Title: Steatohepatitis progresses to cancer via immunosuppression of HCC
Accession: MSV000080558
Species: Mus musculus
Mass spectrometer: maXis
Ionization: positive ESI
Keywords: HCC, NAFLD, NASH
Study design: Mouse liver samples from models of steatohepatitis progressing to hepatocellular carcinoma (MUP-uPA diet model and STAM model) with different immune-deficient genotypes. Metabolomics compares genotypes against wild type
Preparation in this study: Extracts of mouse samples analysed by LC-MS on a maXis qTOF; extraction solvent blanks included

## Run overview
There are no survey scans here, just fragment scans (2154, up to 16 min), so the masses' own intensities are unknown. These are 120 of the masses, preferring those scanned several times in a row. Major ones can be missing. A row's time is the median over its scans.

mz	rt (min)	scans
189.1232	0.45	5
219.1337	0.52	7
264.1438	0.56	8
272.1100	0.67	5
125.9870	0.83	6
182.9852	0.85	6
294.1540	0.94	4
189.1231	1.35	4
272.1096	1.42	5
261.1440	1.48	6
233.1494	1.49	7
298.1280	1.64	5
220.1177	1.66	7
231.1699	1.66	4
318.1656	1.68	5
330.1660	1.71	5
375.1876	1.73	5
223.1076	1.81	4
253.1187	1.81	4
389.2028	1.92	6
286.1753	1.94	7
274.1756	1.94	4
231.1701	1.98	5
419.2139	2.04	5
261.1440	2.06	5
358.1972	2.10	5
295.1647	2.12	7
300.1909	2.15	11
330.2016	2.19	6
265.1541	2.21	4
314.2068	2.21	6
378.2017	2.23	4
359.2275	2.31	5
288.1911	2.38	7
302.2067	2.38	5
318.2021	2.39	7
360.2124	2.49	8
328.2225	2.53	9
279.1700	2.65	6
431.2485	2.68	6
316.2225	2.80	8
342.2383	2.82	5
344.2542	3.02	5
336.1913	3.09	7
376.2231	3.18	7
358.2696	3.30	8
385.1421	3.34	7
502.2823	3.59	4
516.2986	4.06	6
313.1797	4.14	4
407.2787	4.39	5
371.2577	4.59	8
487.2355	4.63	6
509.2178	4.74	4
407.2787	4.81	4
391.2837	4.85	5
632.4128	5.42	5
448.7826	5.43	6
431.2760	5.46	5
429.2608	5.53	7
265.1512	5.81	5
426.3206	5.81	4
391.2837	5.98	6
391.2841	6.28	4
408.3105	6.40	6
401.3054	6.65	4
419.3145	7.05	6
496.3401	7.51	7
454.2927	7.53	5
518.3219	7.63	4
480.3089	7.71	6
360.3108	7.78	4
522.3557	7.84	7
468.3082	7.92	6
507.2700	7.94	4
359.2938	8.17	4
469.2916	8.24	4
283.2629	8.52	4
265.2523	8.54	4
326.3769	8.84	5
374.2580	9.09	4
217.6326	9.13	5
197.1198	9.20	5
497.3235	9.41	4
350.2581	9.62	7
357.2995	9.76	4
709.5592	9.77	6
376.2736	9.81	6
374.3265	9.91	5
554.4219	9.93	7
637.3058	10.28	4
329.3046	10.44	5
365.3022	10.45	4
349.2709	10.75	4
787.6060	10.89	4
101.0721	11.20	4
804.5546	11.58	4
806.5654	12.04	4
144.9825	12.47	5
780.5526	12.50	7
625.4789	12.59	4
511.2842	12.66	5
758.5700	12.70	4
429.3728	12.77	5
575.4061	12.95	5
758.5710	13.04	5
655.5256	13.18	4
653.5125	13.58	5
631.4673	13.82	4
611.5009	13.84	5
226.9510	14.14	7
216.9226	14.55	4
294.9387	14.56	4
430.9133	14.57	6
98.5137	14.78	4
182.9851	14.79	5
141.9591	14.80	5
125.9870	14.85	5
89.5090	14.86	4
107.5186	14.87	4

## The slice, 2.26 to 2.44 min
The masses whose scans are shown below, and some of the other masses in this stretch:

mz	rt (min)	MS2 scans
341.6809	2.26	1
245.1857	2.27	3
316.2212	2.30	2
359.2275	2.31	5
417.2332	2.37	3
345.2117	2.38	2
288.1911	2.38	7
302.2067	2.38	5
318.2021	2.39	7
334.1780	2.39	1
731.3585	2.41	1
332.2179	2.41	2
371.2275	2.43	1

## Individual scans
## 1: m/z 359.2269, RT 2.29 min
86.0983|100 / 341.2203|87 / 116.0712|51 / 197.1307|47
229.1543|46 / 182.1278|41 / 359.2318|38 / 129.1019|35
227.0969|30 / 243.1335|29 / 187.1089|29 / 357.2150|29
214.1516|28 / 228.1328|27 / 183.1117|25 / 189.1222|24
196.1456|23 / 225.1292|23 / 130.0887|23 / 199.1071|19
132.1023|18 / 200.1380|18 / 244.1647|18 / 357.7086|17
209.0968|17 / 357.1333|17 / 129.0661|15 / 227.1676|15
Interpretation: Ion formula C16H31N4O5+; adduct and structure open. A better scan would help confirm this.

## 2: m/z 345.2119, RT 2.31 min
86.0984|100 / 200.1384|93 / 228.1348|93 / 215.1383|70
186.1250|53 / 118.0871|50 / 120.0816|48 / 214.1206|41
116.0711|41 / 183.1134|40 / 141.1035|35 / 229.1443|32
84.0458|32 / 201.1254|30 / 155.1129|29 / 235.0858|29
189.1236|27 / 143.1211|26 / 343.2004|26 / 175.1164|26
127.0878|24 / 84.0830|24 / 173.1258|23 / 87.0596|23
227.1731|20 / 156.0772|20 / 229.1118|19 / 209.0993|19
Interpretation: C15H29N4O5+; most likely C15H28N4O5 as [M+H]+. No structure assigned.

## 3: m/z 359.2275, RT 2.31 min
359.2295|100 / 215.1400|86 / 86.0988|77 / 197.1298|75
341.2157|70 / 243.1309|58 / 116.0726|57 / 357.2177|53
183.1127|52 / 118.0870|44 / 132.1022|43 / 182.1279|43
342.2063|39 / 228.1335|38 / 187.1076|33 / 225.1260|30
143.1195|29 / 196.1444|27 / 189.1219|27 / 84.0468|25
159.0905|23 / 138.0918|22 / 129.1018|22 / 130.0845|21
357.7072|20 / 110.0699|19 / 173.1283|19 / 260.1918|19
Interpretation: Ion formula C16H31N4O5+; adduct and structure open. A better scan would help confirm this.

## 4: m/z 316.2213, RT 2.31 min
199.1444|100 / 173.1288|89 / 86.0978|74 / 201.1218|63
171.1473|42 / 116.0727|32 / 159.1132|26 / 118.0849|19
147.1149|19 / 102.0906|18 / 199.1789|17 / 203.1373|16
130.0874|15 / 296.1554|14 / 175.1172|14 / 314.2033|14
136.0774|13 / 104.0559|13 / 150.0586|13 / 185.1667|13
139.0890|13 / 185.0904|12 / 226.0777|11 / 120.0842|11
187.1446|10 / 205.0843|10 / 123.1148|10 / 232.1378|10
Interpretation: Tentative composition C15H30N3O4+. A better scan would help confirm this.

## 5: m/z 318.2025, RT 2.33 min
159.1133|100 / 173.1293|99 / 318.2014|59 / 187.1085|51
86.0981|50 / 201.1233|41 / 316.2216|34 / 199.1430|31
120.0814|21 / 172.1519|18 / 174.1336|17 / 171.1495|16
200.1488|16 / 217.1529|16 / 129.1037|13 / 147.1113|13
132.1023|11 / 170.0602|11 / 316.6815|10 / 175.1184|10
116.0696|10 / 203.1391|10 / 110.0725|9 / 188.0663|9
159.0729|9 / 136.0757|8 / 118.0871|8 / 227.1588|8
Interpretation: By mass alone: 173.1293 C8H17N2O2+, 171.1495 C9H19N2O+, 159.1133 C7H15N2O2+, 132.1023 C6H14NO2+, 118.0871 C5H12NO2+. Ranked ion formulas (unconfirmed): C14H28N3O5+ 0.10. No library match.

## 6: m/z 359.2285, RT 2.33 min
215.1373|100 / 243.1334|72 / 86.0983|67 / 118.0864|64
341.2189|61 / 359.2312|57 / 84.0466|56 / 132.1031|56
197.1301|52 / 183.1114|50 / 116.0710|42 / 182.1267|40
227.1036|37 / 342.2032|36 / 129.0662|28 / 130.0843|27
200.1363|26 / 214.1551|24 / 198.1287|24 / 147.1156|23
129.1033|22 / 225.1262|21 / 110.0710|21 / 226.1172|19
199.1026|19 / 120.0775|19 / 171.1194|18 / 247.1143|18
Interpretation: Ion formula C16H31N4O5+; adduct and structure open. A better scan would help confirm this.

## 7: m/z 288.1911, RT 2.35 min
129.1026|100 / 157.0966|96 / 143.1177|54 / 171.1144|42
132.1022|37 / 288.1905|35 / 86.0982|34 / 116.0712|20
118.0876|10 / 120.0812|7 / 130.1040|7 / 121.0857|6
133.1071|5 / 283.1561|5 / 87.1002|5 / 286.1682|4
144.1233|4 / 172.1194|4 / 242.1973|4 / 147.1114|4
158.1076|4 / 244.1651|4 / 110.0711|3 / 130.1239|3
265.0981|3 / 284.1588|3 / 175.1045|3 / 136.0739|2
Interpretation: C13H26N3O4+; most likely C13H25N3O4 as [M+H]+. No structure assigned. A better scan would help confirm this.
Peak formulas, by exact mass: 288.1905 = C13H26N3O4+ precursor | 157.0966 = C7H13N2O2+ | 143.1177 = C7H15N2O+ | 132.1022 = C6H14NO2+ | 129.1026 = C6H13N2O+ | 121.0857 = C5H13O3+ | 120.0812 = C8H10N+ | 118.0876 = C5H12NO2+ | 116.0712 = C5H10NO2+
Ranked candidates for C13H25N3O4 [M+H]+: Ile-Gly-Val, CCC(C)C(N)C(=O)NCC(=O)NC(C(=O)O)C(C)C 0.10 | Gly-Ile-Val, CCC(C)C(NC(=O)CN)C(=O)NC(C(=O)O)C(C)C 0.06 | Gly-Leu-Val, CC(C)CC(NC(=O)CN)C(=O)NC(C(=O)O)C(C)C 0.04 | Leu-Gly-Val, CC(C)CC(N)C(=O)NCC(=O)NC(C(=O)O)C(C)C 0.04 | other 0.76

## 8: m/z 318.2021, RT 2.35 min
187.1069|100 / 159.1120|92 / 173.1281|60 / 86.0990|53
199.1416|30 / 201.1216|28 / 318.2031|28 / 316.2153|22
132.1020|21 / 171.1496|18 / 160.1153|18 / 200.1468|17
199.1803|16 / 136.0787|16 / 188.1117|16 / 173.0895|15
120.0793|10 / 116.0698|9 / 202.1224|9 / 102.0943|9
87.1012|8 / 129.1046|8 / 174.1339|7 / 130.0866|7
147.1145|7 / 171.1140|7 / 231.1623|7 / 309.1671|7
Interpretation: Ion formula C14H28N3O5+; adduct and structure open. A better scan would help confirm this.

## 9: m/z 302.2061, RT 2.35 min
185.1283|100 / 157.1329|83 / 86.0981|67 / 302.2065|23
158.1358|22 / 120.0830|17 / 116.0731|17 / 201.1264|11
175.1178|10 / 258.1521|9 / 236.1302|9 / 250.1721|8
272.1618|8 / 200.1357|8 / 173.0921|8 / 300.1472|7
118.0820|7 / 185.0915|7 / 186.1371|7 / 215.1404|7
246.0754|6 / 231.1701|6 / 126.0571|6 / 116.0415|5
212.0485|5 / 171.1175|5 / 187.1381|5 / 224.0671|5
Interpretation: Ion formula C14H28N3O4+; adduct and structure open. A better scan would help confirm this.

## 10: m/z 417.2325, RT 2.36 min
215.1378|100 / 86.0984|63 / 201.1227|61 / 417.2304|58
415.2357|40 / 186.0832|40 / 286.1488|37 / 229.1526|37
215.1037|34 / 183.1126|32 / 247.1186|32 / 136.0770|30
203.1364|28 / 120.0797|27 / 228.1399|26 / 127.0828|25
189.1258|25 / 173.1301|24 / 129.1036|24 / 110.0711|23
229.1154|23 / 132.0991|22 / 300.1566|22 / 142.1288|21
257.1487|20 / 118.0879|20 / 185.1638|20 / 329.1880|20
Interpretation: By mass alone: 110.0711 C5H8N3+. No confident formula. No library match.

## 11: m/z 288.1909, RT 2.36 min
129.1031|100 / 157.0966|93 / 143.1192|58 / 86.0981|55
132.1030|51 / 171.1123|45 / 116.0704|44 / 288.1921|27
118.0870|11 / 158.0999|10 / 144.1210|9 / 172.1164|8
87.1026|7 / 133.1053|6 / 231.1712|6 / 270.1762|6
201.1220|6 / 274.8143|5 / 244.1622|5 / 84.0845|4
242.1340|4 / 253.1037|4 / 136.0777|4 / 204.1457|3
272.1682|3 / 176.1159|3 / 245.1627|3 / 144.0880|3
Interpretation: C13H26N3O4+; most likely C13H25N3O4 as [M+H]+. No structure assigned. A better scan would help confirm this.
Peak formulas, by exact mass: 288.1921 = C13H26N3O4+ precursor | 231.1712 = C11H23N2O3+ (C2H3NO lost) | 143.1192 = C7H15N2O+ | 132.1030 = C6H14NO2+ | 129.1031 = C6H13N2O+ | 118.0870 = C5H12NO2+ | 116.0704 = C5H10NO2+
Ranked candidates for C13H25N3O4 [M+H]+: Ile-Gly-Val, CCC(C)C(N)C(=O)NCC(=O)NC(C(=O)O)C(C)C 0.10 | Gly-Ile-Val, CCC(C)C(NC(=O)CN)C(=O)NC(C(=O)O)C(C)C 0.06 | Gly-Leu-Val, CC(C)CC(NC(=O)CN)C(=O)NC(C(=O)O)C(C)C 0.04 | Leu-Gly-Val, CC(C)CC(N)C(=O)NCC(=O)NC(C(=O)O)C(C)C 0.04 | other 0.76

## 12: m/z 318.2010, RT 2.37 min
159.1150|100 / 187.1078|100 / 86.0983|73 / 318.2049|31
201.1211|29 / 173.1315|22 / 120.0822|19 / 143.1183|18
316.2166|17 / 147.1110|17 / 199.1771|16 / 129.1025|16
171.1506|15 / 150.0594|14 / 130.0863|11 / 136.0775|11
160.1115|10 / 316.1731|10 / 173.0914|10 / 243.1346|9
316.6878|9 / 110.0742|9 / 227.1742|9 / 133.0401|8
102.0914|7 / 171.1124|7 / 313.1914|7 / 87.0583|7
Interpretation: Ion formula C14H28N3O5+; adduct and structure open. A better scan would help confirm this.

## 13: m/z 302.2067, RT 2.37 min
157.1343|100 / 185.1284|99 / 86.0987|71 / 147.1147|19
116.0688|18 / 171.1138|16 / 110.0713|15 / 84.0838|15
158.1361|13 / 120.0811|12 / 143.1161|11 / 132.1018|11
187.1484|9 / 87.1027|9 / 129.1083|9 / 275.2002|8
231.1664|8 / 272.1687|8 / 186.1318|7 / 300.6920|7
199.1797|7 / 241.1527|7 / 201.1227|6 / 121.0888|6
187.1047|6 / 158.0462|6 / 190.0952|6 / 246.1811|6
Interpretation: C14H28N3O4+; most likely C14H27N3O4 as [M+H]+. No structure assigned. A better scan would help confirm this.
Peak formulas, by exact mass: 246.1811 = C11H24N3O3+ (C3H4O lost) | 185.1284 = C9H17N2O2+ | 171.1138 = C8H15N2O2+ | 158.0462 = C6H8NO4+ | 157.1343 = C8H17N2O+ | 132.1018 = C6H14NO2+ | 120.0811 = C8H10N+ | 110.0713 = C5H8N3+
Ranked candidates for C14H27N3O4 [M+H]+: Ala-Leu-Val, CC(C)CC(NC(=O)C(C)N)C(=O)NC(C(=O)O)C(C)C 0.16 | Ala-Ile-Val, CCC(C)C(NC(=O)C(C)N)C(=O)NC(C(=O)O)C(C)C 0.08 | Ala-Val-Leu, CC(C)CC(NC(=O)C(NC(=O)C(C)N)C(C)C)C(=O)O 0.03 | other 0.73

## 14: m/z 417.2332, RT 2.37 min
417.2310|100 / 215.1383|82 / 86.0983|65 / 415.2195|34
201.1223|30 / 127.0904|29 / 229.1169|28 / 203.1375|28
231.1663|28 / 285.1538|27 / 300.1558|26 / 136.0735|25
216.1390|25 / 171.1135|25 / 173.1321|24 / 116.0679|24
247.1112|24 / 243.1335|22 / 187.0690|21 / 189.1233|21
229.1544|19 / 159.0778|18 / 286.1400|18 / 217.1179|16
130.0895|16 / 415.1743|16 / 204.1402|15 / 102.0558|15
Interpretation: By mass alone: 171.1135 C8H15N2O2+, 102.0558 C4H8NO2+. No confident formula. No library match.

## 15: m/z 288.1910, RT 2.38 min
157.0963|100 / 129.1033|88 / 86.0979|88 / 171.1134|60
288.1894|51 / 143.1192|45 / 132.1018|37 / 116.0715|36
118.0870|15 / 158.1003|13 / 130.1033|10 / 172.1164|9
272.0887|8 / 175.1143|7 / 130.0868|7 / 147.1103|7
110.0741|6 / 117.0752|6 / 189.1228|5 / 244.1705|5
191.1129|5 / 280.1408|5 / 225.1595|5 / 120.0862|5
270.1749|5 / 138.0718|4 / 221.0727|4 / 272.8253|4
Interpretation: By mass alone: 171.1134 C8H15N2O2+, 130.0868 C6H12NO2+, 118.0870 C5H12NO2+, 116.0715 C5H10NO2+. No confident formula. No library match.

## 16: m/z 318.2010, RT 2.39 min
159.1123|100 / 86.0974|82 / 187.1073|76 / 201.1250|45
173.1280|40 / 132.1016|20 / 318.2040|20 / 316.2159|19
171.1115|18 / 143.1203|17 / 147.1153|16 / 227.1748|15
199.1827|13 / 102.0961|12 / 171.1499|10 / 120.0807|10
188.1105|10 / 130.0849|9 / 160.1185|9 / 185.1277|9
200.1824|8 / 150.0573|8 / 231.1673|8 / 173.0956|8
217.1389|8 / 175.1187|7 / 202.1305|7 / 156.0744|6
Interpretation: C14H28N3O5+; most likely C14H27N3O5 as [M+H]+. No structure assigned. A better scan would help confirm this.
Peak formulas, by exact mass: 318.2040 = C14H28N3O5+ precursor | 201.1250 = C9H17N2O3+ | 187.1073 = C8H15N2O3+ | 173.1280 = C8H17N2O2+ | 171.1499 = C9H19N2O+ | 132.1016 = C6H14NO2+ | 120.0807 = C8H10N+ | 86.0974 = C5H12N+
Ranked candidates for C14H27N3O5 [M+H]+: Leu-Ser-Val, CC(C)CC(N)C(=O)NC(CO)C(=O)NC(C(=O)O)C(C)C 0.11 | Ser-Val-Ile, CCC(C)C(NC(=O)C(NC(=O)C(N)CO)C(C)C)C(=O)O 0.09 | Ile-Ser-Val, CCC(C)C(N)C(=O)NC(CO)C(=O)NC(C(=O)O)C(C)C 0.06 | Ser-Ile-Val, CCC(C)C(NC(=O)C(N)CO)C(=O)NC(C(=O)O)C(C)C 0.06 | Val-Ser-Ile, CCC(C)C(NC(=O)C(CO)NC(=O)C(N)C(C)C)C(=O)O 0.05 | other 0.63

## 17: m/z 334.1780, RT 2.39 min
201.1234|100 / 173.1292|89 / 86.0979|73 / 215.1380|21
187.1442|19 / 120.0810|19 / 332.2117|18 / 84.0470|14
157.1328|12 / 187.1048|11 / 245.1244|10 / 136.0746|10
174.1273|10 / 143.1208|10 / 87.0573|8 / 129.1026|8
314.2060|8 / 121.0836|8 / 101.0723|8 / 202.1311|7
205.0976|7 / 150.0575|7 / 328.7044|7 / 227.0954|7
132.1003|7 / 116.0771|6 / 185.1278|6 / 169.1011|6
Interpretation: By mass alone: 173.1292 C8H17N2O2+, 169.1011 C13H13+, 129.1026 C6H13N2O+, 120.0810 C8H10N+. No confident formula. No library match.

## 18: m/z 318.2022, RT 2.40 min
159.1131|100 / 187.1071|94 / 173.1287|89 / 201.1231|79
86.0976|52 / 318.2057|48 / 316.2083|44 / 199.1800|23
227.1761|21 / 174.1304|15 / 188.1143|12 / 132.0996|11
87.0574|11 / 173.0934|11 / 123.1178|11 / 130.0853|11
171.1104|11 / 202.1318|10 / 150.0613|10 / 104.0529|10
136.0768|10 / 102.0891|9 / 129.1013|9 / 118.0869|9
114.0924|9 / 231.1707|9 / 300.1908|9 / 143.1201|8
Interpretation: C14H28N3O5+; most likely C14H27N3O5 as [M+H]+. No structure assigned. A better scan would help confirm this.
Peak formulas, by exact mass: 318.2057 = C14H28N3O5+ precursor | 231.1707 = C11H23N2O3+ (C3H5NO2 lost) | 227.1761 = C12H23N2O2+ (C2H5NO3 lost) | 201.1231 = C9H17N2O3+ | 173.1287 = C8H17N2O2+ | 173.0934 = C7H13N2O3+ | 159.1131 = C7H15N2O2+ | 136.0768 = C8H10NO+ | 123.1178 = C9H15+ | 118.0869 = C5H12NO2+ | 114.0924 = C6H12NO+ | 86.0976 = C5H12N+
Ranked candidates for C14H27N3O5 [M+H]+: Leu-Ser-Val, CC(C)CC(N)C(=O)NC(CO)C(=O)NC(C(=O)O)C(C)C 0.11 | Ser-Val-Ile, CCC(C)C(NC(=O)C(NC(=O)C(N)CO)C(C)C)C(=O)O 0.09 | Ile-Ser-Val, CCC(C)C(N)C(=O)NC(CO)C(=O)NC(C(=O)O)C(C)C 0.06 | Ser-Ile-Val, CCC(C)C(NC(=O)C(N)CO)C(=O)NC(C(=O)O)C(C)C 0.06 | Val-Ser-Ile, CCC(C)C(NC(=O)C(CO)NC(=O)C(N)C(C)C)C(=O)O 0.05 | other 0.63

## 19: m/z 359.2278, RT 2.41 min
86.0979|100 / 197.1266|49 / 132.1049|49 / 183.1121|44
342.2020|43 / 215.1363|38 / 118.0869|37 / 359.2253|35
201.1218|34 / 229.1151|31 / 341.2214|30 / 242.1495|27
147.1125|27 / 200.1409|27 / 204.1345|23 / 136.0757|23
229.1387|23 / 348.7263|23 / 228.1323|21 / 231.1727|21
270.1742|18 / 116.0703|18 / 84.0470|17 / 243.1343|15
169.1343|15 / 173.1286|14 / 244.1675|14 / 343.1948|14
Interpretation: Ion formula C16H31N4O5+; adduct and structure open. A better scan would help confirm this.

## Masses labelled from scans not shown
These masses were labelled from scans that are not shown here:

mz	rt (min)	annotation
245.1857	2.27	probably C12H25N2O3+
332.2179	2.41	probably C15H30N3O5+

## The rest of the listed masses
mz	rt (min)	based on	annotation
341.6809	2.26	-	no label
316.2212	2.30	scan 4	tentatively C15H30N3O4+
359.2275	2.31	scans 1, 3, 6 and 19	probably C16H31N4O5+
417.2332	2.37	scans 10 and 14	no label
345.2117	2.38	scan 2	probably C15H28N4O5 [M+H]+
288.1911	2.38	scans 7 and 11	probably C13H25N3O4 [M+H]+
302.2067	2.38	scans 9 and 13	probably C14H27N3O4 [M+H]+
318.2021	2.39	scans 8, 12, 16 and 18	probably C14H27N3O5 [M+H]+
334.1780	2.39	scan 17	no label
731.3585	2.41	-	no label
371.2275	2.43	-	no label